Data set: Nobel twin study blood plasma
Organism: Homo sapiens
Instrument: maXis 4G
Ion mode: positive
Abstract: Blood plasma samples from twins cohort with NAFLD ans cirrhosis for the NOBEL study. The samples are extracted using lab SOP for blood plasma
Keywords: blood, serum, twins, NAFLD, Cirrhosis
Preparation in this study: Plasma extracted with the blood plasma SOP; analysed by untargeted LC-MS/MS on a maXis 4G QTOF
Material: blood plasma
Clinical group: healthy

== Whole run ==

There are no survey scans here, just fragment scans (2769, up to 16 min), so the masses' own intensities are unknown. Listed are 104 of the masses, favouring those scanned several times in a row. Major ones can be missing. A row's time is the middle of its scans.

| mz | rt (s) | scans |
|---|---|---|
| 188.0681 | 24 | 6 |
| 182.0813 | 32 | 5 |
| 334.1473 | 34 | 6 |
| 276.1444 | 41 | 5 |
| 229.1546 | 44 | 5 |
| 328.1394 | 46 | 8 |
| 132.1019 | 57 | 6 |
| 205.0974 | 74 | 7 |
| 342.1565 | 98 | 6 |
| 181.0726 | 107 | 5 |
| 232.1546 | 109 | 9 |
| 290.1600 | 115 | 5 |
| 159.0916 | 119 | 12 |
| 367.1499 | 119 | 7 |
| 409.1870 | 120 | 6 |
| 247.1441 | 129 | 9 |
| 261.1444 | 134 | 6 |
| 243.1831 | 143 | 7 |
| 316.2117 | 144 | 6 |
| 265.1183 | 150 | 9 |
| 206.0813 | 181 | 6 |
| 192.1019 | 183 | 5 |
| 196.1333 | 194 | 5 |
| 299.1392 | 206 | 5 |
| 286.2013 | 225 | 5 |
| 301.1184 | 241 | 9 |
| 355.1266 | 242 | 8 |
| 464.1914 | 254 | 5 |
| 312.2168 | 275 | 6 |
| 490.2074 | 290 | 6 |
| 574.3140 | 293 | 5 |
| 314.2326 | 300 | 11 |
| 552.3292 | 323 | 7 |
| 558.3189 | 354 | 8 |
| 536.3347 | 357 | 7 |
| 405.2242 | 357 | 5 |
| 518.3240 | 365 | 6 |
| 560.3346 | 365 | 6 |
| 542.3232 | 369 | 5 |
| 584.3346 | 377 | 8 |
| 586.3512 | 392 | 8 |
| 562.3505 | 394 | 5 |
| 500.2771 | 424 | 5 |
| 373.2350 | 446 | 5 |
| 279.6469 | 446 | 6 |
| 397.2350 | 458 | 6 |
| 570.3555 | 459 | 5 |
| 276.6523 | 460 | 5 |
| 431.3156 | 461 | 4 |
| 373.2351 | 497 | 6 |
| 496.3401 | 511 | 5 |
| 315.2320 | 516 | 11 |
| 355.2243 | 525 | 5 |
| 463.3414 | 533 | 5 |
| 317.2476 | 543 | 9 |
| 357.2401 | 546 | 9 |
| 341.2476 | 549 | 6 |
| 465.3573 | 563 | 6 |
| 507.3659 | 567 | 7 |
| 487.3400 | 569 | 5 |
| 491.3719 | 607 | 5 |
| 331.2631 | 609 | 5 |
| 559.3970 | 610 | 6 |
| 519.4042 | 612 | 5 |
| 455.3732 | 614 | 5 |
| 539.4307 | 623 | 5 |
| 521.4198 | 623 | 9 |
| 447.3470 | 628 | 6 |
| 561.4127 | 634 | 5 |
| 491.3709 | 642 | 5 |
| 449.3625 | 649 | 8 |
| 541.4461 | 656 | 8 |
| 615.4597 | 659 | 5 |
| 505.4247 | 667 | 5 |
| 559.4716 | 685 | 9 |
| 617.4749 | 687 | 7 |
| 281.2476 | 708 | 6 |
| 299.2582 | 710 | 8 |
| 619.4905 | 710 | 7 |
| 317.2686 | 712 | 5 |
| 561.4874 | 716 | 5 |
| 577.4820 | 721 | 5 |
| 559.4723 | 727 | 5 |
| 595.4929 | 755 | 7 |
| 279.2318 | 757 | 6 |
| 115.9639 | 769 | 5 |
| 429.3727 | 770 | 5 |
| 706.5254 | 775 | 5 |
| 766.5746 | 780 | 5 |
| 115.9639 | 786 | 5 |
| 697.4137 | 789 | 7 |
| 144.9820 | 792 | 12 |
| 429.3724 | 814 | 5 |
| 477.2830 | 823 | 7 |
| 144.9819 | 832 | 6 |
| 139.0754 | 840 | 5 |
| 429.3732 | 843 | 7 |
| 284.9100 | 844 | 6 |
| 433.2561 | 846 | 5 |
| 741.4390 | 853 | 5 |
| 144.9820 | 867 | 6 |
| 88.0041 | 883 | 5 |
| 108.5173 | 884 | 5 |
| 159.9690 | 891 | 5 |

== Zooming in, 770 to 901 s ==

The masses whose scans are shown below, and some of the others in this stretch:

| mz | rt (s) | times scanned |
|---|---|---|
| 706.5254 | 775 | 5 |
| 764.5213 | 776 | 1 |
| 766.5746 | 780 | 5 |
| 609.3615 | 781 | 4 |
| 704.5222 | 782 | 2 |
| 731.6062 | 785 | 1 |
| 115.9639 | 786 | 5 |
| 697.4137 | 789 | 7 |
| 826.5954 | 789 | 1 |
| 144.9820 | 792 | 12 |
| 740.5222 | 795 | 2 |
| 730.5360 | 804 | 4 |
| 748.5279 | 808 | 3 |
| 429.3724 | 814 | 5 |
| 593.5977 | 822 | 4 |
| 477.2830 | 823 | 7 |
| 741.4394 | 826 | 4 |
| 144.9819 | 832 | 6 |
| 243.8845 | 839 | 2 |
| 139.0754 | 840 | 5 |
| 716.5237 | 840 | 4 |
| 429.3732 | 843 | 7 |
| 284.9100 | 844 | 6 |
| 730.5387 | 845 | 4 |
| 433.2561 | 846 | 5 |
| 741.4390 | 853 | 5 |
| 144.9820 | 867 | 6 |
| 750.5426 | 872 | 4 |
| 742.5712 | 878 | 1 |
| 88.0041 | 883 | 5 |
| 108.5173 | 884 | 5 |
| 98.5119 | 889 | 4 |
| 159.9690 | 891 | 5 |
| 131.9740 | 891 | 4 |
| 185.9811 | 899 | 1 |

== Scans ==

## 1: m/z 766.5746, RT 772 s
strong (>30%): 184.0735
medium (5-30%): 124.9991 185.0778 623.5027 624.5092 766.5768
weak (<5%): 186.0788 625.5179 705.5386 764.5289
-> Level 3: PC O-36:5 | C44H80NO7P | [M+H]+. Sum composition; the individual chains are not resolved.
Peak assignments: 766.5768 C44H81NO7P+ (precursor); 624.5092 C37H71NO4P+; 184.0735 C5H15NO4P+; 124.9991 C2H6O4P+

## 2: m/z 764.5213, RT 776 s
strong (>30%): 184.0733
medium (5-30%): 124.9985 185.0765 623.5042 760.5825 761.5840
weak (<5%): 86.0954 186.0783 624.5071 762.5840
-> Composition C43H75NO8P+; not identified further. Estimated probability 0.99.
Peak assignments: 623.5042 C41H67O4+; 184.0733 C5H15NO4P+; 86.0954 C5H12N+

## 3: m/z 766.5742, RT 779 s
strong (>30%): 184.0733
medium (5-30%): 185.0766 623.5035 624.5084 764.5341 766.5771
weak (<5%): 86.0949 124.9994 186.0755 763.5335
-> [M+H]+ of PC O-36:5, C44H80NO7P (rule-based lipid annotation).
Peak assignments: 766.5771 C44H81NO7P+ (precursor); 623.5035 C41H67O4+; 184.0733 C5H15NO4P+; 124.9994 C2H6O4P+

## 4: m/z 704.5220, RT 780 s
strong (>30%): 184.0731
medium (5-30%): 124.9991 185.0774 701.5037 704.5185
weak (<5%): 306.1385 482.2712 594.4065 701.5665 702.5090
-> Lipid: PC 30:1 (C38H74NO8P, [M+H]+). Sum composition; the individual chains are not resolved.
Peak assignments: 704.5185 C38H75NO8P+ (precursor); 184.0731 C5H15NO4P+; 124.9991 C2H6O4P+

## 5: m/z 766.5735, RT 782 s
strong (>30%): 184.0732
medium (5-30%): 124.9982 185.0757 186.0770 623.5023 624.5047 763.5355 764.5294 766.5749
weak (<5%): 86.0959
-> [M+H]+ of PC O-36:5, C44H80NO7P (rule-based lipid annotation).
Peak assignments: 766.5749 C44H81NO7P+ (precursor); 184.0732 C5H15NO4P+; 86.0959 C5H12N+

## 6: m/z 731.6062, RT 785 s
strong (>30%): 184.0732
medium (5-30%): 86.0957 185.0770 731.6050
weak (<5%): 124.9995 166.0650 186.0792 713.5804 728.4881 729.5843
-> Lipid: SM 36:1;O2 (C41H83N2O6P, [M+H]+). Only the total of carbons and double bonds is known.
Peak assignments: 731.6050 C41H84N2O6P+ (precursor); 184.0732 C5H15NO4P+; 124.9995 C2H6O4P+; 86.0957 C5H12N+

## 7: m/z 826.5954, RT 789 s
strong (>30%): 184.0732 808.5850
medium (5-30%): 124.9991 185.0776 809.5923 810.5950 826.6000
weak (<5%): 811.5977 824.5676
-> [M+H]+ of PC 38:4;O, C46H84NO9P. Estimated probability 0.95.
Peak assignments: 826.6000 C46H85NO9P+ (precursor); 809.5923 C46H84NO8P+•; 808.5850 C46H83NO8P+ (H2O lost); 184.0732 C5H15NO4P+; 124.9991 C2H6O4P+

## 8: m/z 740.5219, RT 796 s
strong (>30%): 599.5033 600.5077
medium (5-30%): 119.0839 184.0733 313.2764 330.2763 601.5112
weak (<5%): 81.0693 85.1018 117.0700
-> Composition C41H75NO8P+; not identified further. Estimated probability 1.00.
Peak assignments: 599.5033 C39H67O4+; 313.2764 C22H35N+•; 184.0733 C5H15NO4P+; 81.0693 C6H9+

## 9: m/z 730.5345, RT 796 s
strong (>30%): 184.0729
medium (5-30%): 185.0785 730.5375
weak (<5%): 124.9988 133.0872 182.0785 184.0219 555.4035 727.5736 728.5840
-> [M+H]+ of PC 32:2, C40H76NO8P (rule-based lipid annotation).
Peak assignments: 730.5375 C40H77NO8P+ (precursor); 184.0729 C5H15NO4P+; 124.9988 C2H6O4P+

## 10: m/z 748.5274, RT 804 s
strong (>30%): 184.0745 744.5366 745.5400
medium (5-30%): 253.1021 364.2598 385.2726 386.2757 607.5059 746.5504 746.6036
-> Tentative composition C43H75NO7P+. Estimated probability 0.83.
Peak assignments: 385.2726 C25H37O3+; 364.2598 C18H39NO4P+

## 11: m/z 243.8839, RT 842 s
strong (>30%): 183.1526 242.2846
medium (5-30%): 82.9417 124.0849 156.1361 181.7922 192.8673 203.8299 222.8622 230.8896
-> Unassigned.

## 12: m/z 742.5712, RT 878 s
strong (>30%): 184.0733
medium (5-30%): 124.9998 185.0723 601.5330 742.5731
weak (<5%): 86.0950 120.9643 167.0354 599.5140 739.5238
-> C42H81NO7P+; most likely C42H80NO7P as [M+H]+. No structure assigned. Estimated probability 0.94.
Peak assignments: 742.5731 C42H81NO7P+ (precursor); 601.5330 C36H74O4P+; 599.5140 C36H72O4P+; 184.0733 C5H15NO4P+; 124.9998 C2H6O4P+

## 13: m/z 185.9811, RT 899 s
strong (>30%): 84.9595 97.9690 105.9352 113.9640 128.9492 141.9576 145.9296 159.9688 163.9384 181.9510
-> Reads as inorganic or metal-containing ion. Estimated probability 0.80.

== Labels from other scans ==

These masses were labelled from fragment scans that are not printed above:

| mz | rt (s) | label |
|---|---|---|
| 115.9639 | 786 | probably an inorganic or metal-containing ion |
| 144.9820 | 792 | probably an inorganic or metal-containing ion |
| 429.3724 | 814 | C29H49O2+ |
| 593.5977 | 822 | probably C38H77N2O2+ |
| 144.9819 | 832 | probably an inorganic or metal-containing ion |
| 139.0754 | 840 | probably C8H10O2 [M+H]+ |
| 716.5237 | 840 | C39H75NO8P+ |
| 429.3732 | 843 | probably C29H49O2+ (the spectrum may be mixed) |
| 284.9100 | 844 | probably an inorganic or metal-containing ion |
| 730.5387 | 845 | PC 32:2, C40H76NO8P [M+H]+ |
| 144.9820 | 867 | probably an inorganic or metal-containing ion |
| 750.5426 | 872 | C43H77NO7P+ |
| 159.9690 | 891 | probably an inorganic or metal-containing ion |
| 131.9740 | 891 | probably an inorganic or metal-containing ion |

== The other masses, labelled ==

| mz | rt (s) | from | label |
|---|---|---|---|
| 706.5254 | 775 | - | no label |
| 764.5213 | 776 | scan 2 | C43H75NO8P+ |
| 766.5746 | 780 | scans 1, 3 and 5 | PC O-36:5, C44H80NO7P [M+H]+ |
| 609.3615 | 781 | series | probably an ethoxylated polymer, one of a series 44.026 Da apart in neutral mass |
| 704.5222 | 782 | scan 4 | PC 30:1, C38H74NO8P [M+H]+ |
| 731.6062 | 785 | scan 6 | SM 36:1;O2, C41H83N2O6P [M+H]+ |
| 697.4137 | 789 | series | probably an ethoxylated polymer, one of a series 44.026 Da apart in neutral mass |
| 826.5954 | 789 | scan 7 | PC 38:4;O, C46H84NO9P [M+H]+ |
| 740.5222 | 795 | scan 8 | C41H75NO8P+ |
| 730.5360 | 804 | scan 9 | PC 32:2, C40H76NO8P [M+H]+ |
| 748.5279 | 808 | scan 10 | tentatively C43H75NO7P+ |
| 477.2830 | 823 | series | probably an ethoxylated polymer, one of a series 44.026 Da apart in neutral mass |
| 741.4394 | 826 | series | probably an ethoxylated polymer, one of a series 44.026 Da apart in neutral mass |
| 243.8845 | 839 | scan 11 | no label |
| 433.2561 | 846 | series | probably an ethoxylated polymer, one of a series 44.026 Da apart in neutral mass |
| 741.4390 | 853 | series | probably an ethoxylated polymer, one of a series 44.026 Da apart in neutral mass |
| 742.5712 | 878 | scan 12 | probably C42H80NO7P [M+H]+ |
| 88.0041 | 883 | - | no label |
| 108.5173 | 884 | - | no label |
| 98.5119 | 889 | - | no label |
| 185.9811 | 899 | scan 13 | probably an inorganic or metal-containing ion |